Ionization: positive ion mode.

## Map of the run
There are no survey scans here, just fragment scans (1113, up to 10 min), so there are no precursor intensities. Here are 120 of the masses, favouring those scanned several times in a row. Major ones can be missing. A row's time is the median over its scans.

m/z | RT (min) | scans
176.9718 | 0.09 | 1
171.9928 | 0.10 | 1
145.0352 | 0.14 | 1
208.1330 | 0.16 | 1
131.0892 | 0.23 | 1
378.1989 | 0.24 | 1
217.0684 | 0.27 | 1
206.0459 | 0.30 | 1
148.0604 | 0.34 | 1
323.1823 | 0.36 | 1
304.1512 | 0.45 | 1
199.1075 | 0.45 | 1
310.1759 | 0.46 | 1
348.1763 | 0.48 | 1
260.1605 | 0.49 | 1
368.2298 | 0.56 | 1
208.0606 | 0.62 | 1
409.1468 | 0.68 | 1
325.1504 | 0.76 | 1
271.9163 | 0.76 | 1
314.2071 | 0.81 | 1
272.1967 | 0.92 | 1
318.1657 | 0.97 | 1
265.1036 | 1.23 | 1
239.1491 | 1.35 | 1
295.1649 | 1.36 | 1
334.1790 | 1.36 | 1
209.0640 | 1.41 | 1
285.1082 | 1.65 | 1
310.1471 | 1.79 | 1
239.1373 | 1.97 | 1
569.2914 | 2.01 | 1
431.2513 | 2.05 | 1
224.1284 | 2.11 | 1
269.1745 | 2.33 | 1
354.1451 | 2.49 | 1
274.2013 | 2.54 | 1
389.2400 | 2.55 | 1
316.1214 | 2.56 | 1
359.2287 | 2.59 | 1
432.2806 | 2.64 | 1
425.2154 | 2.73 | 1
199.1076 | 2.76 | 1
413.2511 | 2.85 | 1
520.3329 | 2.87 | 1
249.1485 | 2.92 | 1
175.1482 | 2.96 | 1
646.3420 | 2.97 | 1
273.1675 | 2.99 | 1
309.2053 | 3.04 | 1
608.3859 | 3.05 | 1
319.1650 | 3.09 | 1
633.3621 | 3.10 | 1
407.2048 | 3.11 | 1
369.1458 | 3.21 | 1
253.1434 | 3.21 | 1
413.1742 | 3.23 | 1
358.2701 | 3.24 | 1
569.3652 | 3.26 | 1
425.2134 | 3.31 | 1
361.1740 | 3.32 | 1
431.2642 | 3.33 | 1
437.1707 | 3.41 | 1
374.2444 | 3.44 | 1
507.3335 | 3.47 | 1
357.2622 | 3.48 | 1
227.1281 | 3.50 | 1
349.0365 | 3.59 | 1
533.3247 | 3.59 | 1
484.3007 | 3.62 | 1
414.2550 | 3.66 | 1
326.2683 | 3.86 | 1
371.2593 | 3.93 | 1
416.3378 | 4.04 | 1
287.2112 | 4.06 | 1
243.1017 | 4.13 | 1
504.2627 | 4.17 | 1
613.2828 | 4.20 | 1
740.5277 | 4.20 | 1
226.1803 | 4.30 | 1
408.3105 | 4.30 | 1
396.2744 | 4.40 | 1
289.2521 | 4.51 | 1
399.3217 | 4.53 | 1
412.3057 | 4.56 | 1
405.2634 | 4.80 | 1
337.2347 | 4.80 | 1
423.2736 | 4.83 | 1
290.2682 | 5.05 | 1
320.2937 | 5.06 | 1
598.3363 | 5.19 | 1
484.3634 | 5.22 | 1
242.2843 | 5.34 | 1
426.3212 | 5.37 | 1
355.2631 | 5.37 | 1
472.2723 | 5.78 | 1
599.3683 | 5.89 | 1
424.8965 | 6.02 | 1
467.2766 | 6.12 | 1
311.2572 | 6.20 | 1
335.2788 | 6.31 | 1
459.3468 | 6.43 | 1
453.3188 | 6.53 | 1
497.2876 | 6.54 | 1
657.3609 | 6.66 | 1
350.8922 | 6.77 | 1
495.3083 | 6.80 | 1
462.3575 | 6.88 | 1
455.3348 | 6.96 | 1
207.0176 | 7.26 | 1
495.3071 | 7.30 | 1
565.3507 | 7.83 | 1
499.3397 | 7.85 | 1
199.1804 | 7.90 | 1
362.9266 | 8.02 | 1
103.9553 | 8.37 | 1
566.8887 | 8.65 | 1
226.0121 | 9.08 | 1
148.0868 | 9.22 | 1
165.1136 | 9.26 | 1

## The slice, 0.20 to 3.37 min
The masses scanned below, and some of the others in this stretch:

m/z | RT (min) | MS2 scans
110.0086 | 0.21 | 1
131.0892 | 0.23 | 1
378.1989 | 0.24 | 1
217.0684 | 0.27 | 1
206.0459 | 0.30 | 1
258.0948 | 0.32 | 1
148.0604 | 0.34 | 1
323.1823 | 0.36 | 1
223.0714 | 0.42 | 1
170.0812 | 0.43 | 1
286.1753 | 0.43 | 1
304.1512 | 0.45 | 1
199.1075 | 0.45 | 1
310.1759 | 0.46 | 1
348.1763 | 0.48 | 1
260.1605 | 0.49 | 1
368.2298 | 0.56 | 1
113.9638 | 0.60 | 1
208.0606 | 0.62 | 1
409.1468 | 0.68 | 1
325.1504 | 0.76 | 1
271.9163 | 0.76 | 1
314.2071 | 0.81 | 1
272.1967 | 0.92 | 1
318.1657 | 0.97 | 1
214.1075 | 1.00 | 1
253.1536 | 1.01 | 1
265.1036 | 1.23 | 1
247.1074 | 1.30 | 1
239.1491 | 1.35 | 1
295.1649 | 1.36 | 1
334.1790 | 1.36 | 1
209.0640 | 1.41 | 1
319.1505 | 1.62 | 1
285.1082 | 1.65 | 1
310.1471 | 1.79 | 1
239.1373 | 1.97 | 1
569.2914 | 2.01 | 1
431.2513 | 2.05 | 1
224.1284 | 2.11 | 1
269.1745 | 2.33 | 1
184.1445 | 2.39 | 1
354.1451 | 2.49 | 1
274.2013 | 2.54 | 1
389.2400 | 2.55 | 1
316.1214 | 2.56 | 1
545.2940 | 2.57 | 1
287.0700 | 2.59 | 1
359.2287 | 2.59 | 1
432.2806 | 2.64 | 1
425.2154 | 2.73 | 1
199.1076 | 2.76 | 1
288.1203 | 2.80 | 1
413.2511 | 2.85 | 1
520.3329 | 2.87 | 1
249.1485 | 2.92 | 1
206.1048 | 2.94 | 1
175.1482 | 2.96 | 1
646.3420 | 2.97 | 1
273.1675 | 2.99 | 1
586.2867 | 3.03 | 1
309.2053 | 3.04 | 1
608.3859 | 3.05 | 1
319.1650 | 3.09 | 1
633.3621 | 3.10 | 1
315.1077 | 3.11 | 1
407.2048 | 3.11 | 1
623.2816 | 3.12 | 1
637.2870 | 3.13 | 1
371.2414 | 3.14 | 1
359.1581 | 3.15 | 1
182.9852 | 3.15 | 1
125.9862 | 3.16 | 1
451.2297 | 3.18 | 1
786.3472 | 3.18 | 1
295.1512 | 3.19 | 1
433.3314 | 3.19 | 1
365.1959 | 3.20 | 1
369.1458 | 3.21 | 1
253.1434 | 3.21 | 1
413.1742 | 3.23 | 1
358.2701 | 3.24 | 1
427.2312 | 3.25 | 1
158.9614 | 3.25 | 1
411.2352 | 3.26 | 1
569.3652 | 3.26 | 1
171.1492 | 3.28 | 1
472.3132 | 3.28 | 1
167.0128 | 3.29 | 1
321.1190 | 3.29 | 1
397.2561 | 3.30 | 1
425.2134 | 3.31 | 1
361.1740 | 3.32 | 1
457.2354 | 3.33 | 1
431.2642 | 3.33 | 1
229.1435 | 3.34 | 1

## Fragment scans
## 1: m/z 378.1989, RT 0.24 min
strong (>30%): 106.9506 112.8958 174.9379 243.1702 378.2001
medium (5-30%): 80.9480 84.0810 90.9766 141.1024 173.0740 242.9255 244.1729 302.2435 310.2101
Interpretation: Small ions: 141.1024 C7H13N2O+, 84.0810 C5H10N+.

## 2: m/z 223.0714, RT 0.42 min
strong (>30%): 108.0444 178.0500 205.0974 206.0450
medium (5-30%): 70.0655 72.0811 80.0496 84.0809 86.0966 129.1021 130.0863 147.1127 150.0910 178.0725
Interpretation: The ion is C10H11N2O4+.
Peak formulas, by exact mass:
- 70.0655: C4H8N+
- 80.0496: C5H6N+
- 108.0444: C6H6NO+
- 178.0500: C9H8NO3+ (CH3NO lost)
- 206.0450: C10H8NO4+ (NH3 lost)

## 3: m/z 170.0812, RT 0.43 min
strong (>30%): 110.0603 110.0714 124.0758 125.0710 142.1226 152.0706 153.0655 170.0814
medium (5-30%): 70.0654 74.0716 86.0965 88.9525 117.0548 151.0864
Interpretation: The ion is C8H12NO3+.
Peak formulas, by exact mass:
- 70.0654: C4H8N+
- 86.0965: C5H12N+ (C3O3 lost)
- 110.0603: C6H8NO+ (C2H4O2 lost)
- 117.0548: C5H9O3+ (C3H3N lost)
- 124.0758: C7H10NO+ (CH2O2 lost)
- 152.0706: C8H10NO2+ (H2O lost)
- 170.0814: precursor
Ranked candidates for C8H11NO3 [M+H]+:
- pyridoxine, Cc1ncc(CO)c(CO)c1O 7%
- 3-acetyl-2-methyl-4-(methylamino)-2H-furan-5-one, CNC1=C(C(C)=O)C(C)OC1=O 6%
- something else 87%

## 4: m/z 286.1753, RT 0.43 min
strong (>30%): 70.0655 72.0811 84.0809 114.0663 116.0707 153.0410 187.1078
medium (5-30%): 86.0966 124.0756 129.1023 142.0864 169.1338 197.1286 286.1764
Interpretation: Ion C13H24N3O4+, likely [M+H]+ of C13H23N3O4; structure open.
Peak formulas, by exact mass:
- 70.0655: C4H8N+
- 72.0811: C4H10N+
- 84.0809: C5H10N+
- 86.0966: C5H12N+
- 114.0663: C4H8N3O+
- 116.0707: C5H10NO2+
- 124.0756: C7H10NO+
- 129.1023: C6H13N2O+
- 142.0864: C7H12NO2+
- 169.1338: C9H17N2O+
- 187.1078: C8H15N2O3+ (C5H9NO lost)
- 197.1286: C10H17N2O2+ (C3H7NO2 lost)
- 286.1764: precursor

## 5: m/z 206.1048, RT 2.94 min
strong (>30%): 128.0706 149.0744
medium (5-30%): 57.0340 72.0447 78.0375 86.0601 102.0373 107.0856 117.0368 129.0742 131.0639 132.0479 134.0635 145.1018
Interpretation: Small ions: 86.0601 C4H8NO+, 72.0447 C3H6NO+, 57.0340 C3H5O+.

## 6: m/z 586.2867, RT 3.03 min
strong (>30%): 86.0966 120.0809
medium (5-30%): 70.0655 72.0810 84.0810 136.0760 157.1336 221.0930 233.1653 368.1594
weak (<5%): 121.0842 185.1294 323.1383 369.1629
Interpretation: Tentative composition C29H40N5O8+.
Peak formulas, by exact mass:
- 70.0655: C4H8N+
- 72.0810: C4H10N+
- 84.0810: C5H10N+
- 86.0966: C5H12N+
- 120.0809: C8H10N+
- 136.0760: C8H10NO+
- 157.1336: C8H17N2O+
- 185.1294: C9H17N2O2+
- 221.0930: C11H13N2O3+
- 233.1653: C14H21N2O+
- 368.1594: C20H22N3O4+

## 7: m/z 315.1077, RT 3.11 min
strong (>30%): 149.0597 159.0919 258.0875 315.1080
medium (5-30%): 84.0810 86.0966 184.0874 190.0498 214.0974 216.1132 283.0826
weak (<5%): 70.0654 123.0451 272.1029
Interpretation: Ion C15H15N4O4+, likely [M+H]+ of C15H14N4O4; structure open. This scan alone may not settle the call.
Peak formulas, by exact mass:
- 70.0654: C4H8N+
- 84.0810: C5H10N+
- 123.0451: C7H7O2+
- 149.0597: C9H9O2+
- 159.0919: C10H11N2+
- 184.0874: C11H10N3+
- 190.0498: C10H8NO3+
- 214.0974: C12H12N3O+
- 216.1132: C12H14N3O+ (C3HNO3 lost)
- 258.0875: C13H12N3O3+ (C2H3NO lost)
- 272.1029: C14H14N3O3+ (HNCO lost)
- 283.0826: C14H11N4O3+ (CH4O lost)
- 315.1080: precursor

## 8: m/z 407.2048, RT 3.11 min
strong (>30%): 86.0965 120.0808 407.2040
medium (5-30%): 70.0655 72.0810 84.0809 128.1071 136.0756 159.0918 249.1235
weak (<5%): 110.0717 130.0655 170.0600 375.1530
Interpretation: Small ions: 159.0918 C10H11N2+, 130.0655 C9H8N+, 128.1071 C7H14NO+, 120.0808 C8H10N+, 86.0965 C5H12N+, 84.0809 C5H10N+, 72.0810 C4H10N+, 70.0655 C4H8N+. Often a marker: 159.0918 (tryptophan immonium), 120.0808 (phenylalanine immonium), 86.0965 (leucine or isoleucine immonium); isomers are possible.

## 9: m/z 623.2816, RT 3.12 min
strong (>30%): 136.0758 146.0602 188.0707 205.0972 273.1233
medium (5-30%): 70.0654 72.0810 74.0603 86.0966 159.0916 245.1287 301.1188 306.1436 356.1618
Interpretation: Tentative composition C31H39N6O8+.
Peak formulas, by exact mass:
- 70.0654: C4H8N+
- 72.0810: C4H10N+
- 74.0603: C3H8NO+
- 86.0966: C5H12N+
- 136.0758: C8H10NO+
- 146.0602: C9H8NO+
- 159.0916: C10H11N2+
- 188.0707: C11H10NO2+
- 205.0972: C11H13N2O2+
- 245.1287: C14H17N2O2+
- 273.1233: C15H17N2O3+
- 356.1618: C19H22N3O4+

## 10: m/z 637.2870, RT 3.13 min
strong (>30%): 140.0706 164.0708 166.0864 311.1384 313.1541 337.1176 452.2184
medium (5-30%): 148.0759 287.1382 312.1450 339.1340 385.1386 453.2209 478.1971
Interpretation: Tentative composition C33H41N4O9+.
Peak formulas, by exact mass:
- 140.0706: C7H10NO2+
- 148.0759: C9H10NO+
- 164.0708: C9H10NO2+
- 166.0864: C9H12NO2+
- 287.1382: C16H19N2O3+
- 311.1384: C18H19N2O3+
- 312.1450: C15H22NO6+
- 313.1541: C18H21N2O3+
- 337.1176: C19H17N2O4+
- 339.1340: C19H19N2O4+
- 385.1386: C20H21N2O6+
- 452.2184: C25H30N3O5+
- 478.1971: C26H28N3O6+

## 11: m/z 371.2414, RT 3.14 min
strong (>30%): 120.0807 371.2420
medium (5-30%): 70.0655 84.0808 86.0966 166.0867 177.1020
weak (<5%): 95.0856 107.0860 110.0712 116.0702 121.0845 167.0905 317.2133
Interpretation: Small ions: 120.0807 C8H10N+, 116.0702 C5H10NO2+, 110.0712 C5H8N3+, 107.0860 C8H11+, 95.0856 C7H11+, 86.0966 C5H12N+, 84.0808 C5H10N+, 70.0655 C4H8N+. Often a marker: 120.0807 (phenylalanine immonium), 86.0966 (leucine or isoleucine immonium); isomers are possible.

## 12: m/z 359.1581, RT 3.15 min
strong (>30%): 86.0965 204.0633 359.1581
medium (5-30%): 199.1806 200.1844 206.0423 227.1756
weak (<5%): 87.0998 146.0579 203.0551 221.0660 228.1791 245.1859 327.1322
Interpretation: Ion C17H24N2NaO5+, likely [M+Na]+ of C17H24N2O5; structure open.
Peak formulas, by exact mass:
- 86.0965: C5H12N+
- 146.0579: C7H9NNaO+
- 204.0633: C9H11NNaO3+
- 206.0423: C8H9NNaO4+
- 327.1322: C16H20N2NaO4+ (CH4O lost)
- 359.1581: precursor

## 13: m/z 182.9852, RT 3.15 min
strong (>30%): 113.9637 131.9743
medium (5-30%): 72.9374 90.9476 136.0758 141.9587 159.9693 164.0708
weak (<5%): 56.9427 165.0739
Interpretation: Reads as inorganic or metal-containing ion.

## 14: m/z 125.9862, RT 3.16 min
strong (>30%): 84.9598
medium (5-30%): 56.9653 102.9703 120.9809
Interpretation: Probably not a sample metabolite as such: calcium adduct ion, CaC3H4NO2+.

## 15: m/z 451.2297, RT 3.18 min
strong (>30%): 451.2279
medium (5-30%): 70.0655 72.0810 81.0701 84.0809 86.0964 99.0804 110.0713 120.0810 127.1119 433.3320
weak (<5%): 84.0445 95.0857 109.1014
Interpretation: Small ions: 127.1119 C8H15O+, 120.0810 C8H10N+, 110.0713 C5H8N3+, 109.1014 C8H13+, 99.0804 C6H11O+, 95.0857 C7H11+, 86.0964 C5H12N+, 84.0809 C5H10N+, 84.0445 C4H6NO+, 81.0701 C6H9+, 72.0810 C4H10N+, 70.0655 C4H8N+. Often a marker: 120.0810 (phenylalanine immonium), 110.0713 (histidine immonium), 86.0964 (leucine or isoleucine immonium); isomers are possible.

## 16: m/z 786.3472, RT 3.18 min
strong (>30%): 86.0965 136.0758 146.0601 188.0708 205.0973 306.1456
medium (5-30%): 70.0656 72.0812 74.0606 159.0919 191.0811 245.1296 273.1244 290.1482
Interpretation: Small ions: 159.0919 C10H11N2+, 136.0758 C8H10NO+, 86.0965 C5H12N+, 74.0606 C3H8NO+, 72.0812 C4H10N+, 70.0656 C4H8N+. Often a marker: 136.0758 (tyrosine immonium), 86.0965 (leucine or isoleucine immonium); isomers are possible.

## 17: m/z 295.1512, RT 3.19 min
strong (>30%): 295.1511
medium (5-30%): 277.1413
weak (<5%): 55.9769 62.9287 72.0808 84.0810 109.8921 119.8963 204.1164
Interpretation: Mass differences fit H2O to 277.1413. Small ions: 84.0810 C5H10N+, 72.0808 C4H10N+. Often a marker: 84.0810 (lysine or pipecolate immonium); isomers are possible.

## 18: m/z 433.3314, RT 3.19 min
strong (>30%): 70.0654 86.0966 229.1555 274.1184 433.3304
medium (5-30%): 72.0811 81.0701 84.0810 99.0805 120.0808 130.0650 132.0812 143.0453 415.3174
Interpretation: Small ions: 143.0453 C5H7N2O3+, 132.0812 C9H10N+, 130.0650 C9H8N+, 120.0808 C8H10N+, 99.0805 C6H11O+, 86.0966 C5H12N+, 84.0810 C5H10N+, 81.0701 C6H9+, 72.0811 C4H10N+, 70.0654 C4H8N+. Often a marker: 120.0808 (phenylalanine immonium), 86.0966 (leucine or isoleucine immonium), 84.0810 (lysine or pipecolate immonium); isomers are possible.

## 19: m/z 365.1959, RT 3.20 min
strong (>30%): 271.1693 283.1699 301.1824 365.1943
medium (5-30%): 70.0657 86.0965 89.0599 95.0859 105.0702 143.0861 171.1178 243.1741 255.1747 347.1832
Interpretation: Small ions: 143.0861 C11H11+, 105.0702 C8H9+, 95.0859 C7H11+, 89.0599 C4H9O2+, 86.0965 C5H12N+, 70.0657 C4H8N+. Often a marker: 89.0599 (polyethylene glycol unit), 86.0965 (leucine or isoleucine immonium), 70.0657 (proline immonium); isomers are possible.

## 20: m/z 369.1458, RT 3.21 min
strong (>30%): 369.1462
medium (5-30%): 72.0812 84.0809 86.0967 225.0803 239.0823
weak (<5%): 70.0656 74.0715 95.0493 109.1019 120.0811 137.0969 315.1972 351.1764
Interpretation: Tentative composition C21H17N6O+.

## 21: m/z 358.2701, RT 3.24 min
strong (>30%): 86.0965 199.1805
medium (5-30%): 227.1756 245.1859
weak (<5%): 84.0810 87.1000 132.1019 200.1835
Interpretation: Ion C18H36N3O4+, likely [M+H]+ of C18H35N3O4; structure open.
Peak formulas, by exact mass:
- 86.0965: C5H12N+
- 199.1805: C11H23N2O+
- 227.1756: C12H23N2O2+
- 245.1859: C12H25N2O3+
Ranked candidates for C18H35N3O4 [M+H]+:
- Leu-leu-leu, CC(C)CC(N)C(=O)NC(CC(C)C)C(=O)NC(CC(C)C)C(=O)O 15%
- Ile-Ile-Ile, CCC(C)C(N)C(=O)NC(C(=O)NC(C(=O)O)C(C)CC)C(C)CC 4%
- something else 81%

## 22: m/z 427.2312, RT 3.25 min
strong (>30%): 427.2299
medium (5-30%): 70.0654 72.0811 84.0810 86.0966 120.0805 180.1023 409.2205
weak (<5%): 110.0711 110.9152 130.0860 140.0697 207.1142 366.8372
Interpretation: Candidate ion formulas, none certain: C21H32N4NaO4+ 0.20. Mass differences fit H2O to 409.2205. Small ions: 120.0805 C8H10N+, 110.0711 C5H8N3+, 86.0966 C5H12N+, 84.0810 C5H10N+, 72.0811 C4H10N+, 70.0654 C4H8N+. Often a marker: 120.0805 (phenylalanine immonium), 110.0711 (histidine immonium), 86.0966 (leucine or isoleucine immonium); isomers are possible.

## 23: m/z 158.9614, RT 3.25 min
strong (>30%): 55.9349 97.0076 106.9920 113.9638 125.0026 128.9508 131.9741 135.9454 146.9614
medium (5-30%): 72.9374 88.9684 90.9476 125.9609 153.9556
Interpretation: Reads as salt cluster ion.

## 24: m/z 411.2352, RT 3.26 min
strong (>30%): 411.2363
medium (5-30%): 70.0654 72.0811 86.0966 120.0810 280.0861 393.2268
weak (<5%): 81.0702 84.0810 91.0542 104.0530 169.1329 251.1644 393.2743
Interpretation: Small ions: 120.0810 C8H10N+, 91.0542 C7H7+, 86.0966 C5H12N+, 84.0810 C5H10N+, 81.0702 C6H9+, 72.0811 C4H10N+, 70.0654 C4H8N+. Often a marker: 120.0810 (phenylalanine immonium), 91.0542 (benzyl or tropylium), 86.0966 (leucine or isoleucine immonium); isomers are possible.

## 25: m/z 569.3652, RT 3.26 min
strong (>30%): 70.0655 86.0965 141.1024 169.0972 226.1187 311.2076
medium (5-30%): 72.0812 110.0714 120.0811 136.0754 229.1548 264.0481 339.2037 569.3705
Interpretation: Tentative composition C27H49N6O7+. Another ion of the same compound would help confirm this.
Peak formulas, by exact mass:
- 70.0655: C4H8N+
- 72.0812: C4H10N+
- 86.0965: C5H12N+
- 110.0714: C5H8N3+
- 120.0811: C8H10N+
- 136.0754: C8H10NO+
- 141.1024: C7H13N2O+
- 169.0972: C8H13N2O2+
- 226.1187: C10H16N3O3+
- 229.1548: C11H21N2O3+
- 339.2037: C16H27N4O4+
- 569.3705: precursor

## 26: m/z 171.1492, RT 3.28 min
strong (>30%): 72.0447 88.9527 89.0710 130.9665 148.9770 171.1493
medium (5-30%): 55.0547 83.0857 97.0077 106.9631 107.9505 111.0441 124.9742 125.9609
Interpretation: Ion C9H19N2O+, likely [M+H]+ of C9H18N2O; structure open. Some main peaks are unassigned, so the spectrum may be mixed.

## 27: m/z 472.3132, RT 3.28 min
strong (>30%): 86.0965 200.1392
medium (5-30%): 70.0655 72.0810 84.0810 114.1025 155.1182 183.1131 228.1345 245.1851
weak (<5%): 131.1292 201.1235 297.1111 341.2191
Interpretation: Ion C22H42N5O6+, likely [M+H]+ of C22H41N5O6; structure open.
Peak formulas, by exact mass:
- 70.0655: C4H8N+
- 72.0810: C4H10N+
- 84.0810: C5H10N+
- 86.0965: C5H12N+
- 114.1025: C5H12N3+
- 131.1292: C5H15N4+
- 155.1182: C8H15N2O+
- 183.1131: C9H15N2O2+
- 200.1392: C9H18N3O2+
- 201.1235: C9H17N2O3+
- 228.1345: C10H18N3O3+

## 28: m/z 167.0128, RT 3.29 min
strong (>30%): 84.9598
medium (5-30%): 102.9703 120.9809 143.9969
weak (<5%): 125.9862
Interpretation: Reads as inorganic or metal-containing ion.

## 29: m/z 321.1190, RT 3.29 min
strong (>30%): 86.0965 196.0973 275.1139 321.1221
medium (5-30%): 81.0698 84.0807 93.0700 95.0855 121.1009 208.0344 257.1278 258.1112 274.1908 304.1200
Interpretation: Ion C14H17N4O5+, likely [M+H]+ of C14H16N4O5; structure open. Likely class: Carboxylic acids and derivatives. This scan alone may not settle the call.
Peak formulas, by exact mass:
- 81.0698: C6H9+
- 84.0807: C5H10N+
- 86.0965: C5H12N+
- 93.0700: C7H9+
- 95.0855: C7H11+
- 121.1009: C9H13+
- 196.0973: C10H14NO3+
- 258.1112: C13H14N4O2+•
- 275.1139: C13H15N4O3+ (CH2O2 lost)
- 321.1221: precursor

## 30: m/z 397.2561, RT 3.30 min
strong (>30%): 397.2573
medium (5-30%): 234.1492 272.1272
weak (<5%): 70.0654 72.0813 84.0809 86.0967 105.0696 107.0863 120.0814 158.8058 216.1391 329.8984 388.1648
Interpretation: Small ions: 120.0814 C8H10N+, 107.0863 C8H11+, 105.0696 C8H9+, 86.0967 C5H12N+, 84.0809 C5H10N+, 72.0813 C4H10N+, 70.0654 C4H8N+.

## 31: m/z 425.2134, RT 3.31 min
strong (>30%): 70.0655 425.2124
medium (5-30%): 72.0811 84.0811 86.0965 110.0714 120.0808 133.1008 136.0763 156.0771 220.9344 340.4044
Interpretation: Small ions: 136.0763 C8H10NO+, 133.1008 C10H13+, 120.0808 C8H10N+, 110.0714 C5H8N3+, 86.0965 C5H12N+, 84.0811 C5H10N+, 72.0811 C4H10N+, 70.0655 C4H8N+. Often a marker: 136.0763 (tyrosine immonium), 120.0808 (phenylalanine immonium), 110.0714 (histidine immonium); isomers are possible.

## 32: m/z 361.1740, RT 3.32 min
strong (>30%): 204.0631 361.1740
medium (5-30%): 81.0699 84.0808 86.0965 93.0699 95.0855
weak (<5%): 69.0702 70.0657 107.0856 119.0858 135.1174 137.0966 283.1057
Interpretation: Small ions: 137.0966 C9H13O+, 135.1174 C10H15+, 119.0858 C9H11+, 107.0856 C8H11+, 95.0855 C7H11+, 93.0699 C7H9+, 86.0965 C5H12N+, 84.0808 C5H10N+, 81.0699 C6H9+, 70.0657 C4H8N+, 69.0702 C5H9+. Often a marker: 86.0965 (leucine or isoleucine immonium); isomers are possible.

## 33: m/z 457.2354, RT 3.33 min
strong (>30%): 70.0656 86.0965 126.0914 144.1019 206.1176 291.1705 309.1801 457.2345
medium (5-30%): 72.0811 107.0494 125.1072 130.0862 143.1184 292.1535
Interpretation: Tentative composition C25H33N2O6+.
Peak formulas, by exact mass:
- 70.0656: C4H8N+
- 72.0811: C4H10N+
- 86.0965: C5H12N+
- 107.0494: C7H7O+
- 125.1072: C7H13N2+
- 126.0914: C7H12NO+
- 130.0862: C6H12NO2+
- 143.1184: C7H15N2O+
- 144.1019: C7H14NO2+
- 206.1176: C12H16NO2+
- 291.1705: C16H23N2O3+
- 292.1535: C16H22NO4+
- 309.1801: C16H25N2O4+
- 457.2345: precursor
Ranked candidates for C25H32N2O6 [M+H]+:
- O=C(O)CCCN(CCCNC(=O)CCc1ccc(O)cc1)C(=O)CCc1ccc(O)cc1 (in silico) 12%
- something else 88%

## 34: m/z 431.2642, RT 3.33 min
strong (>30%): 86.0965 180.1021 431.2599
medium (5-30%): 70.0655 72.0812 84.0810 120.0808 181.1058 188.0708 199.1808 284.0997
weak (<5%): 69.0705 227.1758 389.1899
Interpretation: Ion C23H35N4O4+, likely [M+H]+ of C23H34N4O4; structure open. Likely class: Polypeptides.
Peak formulas, by exact mass:
- 69.0705: C5H9+
- 70.0655: C4H8N+
- 72.0812: C4H10N+
- 84.0810: C5H10N+
- 86.0965: C5H12N+
- 120.0808: C8H10N+
- 180.1021: C10H14NO2+
- 188.0708: C11H10NO2+
- 199.1808: C11H23N2O+
- 227.1758: C12H23N2O2+
Ranked candidates for C23H34N4O4 [M+H]+:
- CC(C)CC(N)C(=O)NC(CC(C)C)C(=O)NC(Cc1c[nH]c2ccccc12)C(=O)O 17%
- CCC(C)C(N)C(=O)NC(CC(C)C)C(=O)NC(Cc1c[nH]c2ccccc12)C(=O)O 12%
- CCC(C)C(NC(=O)C(N)CC(C)C)C(=O)NC(Cc1c[nH]c2ccccc12)C(=O)O 10%
- CCC(C)C(N)C(=O)NC(C(=O)NC(Cc1c[nH]c2ccccc12)C(=O)O)C(C)CC 8%
- something else 53%

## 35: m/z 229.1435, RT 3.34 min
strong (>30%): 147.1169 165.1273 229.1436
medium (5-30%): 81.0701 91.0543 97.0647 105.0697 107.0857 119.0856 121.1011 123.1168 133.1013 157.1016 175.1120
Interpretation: Tentatively the lipid FA 12:2;O2 (C12H20O4, [M+H]+).
Peak formulas, by exact mass:
- 81.0701: C6H9+
- 91.0543: C7H7+
- 97.0647: C6H9O+
- 105.0697: C8H9+
- 107.0857: C8H11+
- 119.0856: C9H11+
- 121.1011: C9H13+
- 123.1168: C9H15+
- 133.1013: C10H13+
- 147.1169: C11H15+
- 157.1016: C12H13+
- 165.1273: C11H17O+ (CH2O2 + H2O lost)
- 175.1120: C12H15O+ (3 H2O lost)
- 229.1436: precursor

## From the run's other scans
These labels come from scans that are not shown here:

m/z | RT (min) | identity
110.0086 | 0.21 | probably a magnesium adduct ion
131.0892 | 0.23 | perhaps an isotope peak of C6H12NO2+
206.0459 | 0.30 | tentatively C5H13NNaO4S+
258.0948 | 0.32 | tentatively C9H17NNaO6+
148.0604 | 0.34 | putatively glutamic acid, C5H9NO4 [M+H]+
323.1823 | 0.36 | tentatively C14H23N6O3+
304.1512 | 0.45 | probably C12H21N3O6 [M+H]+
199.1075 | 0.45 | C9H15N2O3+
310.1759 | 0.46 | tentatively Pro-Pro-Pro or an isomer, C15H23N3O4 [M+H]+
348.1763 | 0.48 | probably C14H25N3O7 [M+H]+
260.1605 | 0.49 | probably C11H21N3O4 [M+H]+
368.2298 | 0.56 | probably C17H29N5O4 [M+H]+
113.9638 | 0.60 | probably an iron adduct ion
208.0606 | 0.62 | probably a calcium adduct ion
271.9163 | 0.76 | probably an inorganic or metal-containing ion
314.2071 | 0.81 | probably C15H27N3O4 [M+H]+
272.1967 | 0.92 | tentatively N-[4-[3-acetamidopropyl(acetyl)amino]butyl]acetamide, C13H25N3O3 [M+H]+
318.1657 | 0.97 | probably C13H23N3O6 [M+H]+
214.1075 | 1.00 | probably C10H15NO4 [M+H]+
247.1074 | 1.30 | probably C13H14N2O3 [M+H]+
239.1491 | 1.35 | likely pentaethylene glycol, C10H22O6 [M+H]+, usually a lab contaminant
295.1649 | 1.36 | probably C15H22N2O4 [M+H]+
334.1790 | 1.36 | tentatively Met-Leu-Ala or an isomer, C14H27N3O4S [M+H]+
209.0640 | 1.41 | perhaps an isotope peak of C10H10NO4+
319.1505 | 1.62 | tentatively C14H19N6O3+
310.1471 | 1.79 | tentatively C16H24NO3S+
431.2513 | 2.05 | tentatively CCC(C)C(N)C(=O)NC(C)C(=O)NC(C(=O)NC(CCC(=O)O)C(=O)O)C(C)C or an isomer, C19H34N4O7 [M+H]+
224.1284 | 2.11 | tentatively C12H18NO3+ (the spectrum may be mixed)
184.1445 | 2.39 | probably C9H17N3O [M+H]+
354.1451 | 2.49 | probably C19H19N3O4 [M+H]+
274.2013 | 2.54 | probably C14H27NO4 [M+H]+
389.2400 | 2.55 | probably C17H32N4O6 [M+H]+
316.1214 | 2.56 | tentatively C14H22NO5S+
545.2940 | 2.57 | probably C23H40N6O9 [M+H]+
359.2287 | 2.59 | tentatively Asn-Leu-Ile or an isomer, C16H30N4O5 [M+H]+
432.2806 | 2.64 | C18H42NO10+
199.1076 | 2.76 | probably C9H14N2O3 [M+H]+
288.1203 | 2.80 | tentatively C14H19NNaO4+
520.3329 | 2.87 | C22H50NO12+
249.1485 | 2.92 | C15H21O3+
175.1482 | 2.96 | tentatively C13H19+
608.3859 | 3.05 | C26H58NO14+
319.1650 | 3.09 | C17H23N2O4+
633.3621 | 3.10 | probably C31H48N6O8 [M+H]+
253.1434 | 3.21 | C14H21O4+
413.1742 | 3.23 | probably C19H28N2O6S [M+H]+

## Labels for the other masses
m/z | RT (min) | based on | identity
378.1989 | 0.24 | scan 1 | unassigned
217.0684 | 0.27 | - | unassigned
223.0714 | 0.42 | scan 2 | C10H11N2O4+
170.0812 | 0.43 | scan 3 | C8H12NO3+
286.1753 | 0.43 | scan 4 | probably C13H23N3O4 [M+H]+
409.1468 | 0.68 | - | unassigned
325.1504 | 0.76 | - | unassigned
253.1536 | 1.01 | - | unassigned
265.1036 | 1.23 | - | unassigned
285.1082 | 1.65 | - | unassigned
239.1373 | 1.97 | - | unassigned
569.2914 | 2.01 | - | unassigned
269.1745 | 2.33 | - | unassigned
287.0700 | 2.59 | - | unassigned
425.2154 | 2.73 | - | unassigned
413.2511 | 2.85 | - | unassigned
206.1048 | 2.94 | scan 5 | unassigned
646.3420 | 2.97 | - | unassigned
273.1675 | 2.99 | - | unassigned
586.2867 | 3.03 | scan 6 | tentatively C29H40N5O8+
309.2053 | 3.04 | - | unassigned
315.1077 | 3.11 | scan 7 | probably C15H14N4O4 [M+H]+
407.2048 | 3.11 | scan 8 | unassigned
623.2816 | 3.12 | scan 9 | tentatively C31H39N6O8+
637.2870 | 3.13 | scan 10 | tentatively C33H41N4O9+
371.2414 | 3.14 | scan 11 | unassigned
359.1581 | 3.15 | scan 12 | probably C17H24N2O5 [M+Na]+
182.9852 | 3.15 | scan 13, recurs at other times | probably an inorganic or metal-containing ion (perhaps background, or a peak's tail)
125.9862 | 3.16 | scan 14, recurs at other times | probably a calcium adduct ion (perhaps background, or a peak's tail)
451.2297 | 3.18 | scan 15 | unassigned
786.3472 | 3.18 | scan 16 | unassigned
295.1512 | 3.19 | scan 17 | unassigned
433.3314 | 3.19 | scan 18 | unassigned
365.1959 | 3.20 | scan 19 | unassigned
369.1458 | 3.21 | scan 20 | tentatively C21H17N6O+
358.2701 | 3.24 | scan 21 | probably C18H35N3O4 [M+H]+
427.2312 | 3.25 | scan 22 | unassigned
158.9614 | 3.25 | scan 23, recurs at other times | probably a salt cluster ion (perhaps background, or a peak's tail)
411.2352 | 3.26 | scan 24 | unassigned
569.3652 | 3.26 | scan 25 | tentatively C27H49N6O7+
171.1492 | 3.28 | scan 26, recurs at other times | probably C9H18N2O [M+H]+ (the spectrum may be mixed) (perhaps background, or a peak's tail)
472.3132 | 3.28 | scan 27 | probably C22H41N5O6 [M+H]+
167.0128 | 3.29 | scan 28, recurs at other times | probably an inorganic or metal-containing ion (perhaps background, or a peak's tail)
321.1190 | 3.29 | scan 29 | probably C14H16N4O5 [M+H]+
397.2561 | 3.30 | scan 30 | unassigned
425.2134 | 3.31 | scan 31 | unassigned
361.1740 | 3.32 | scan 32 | unassigned
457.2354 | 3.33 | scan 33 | tentatively C25H33N2O6+
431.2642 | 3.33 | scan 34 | probably C23H34N4O4 [M+H]+
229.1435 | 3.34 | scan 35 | tentatively FA 12:2;O2, C12H20O4 [M+H]+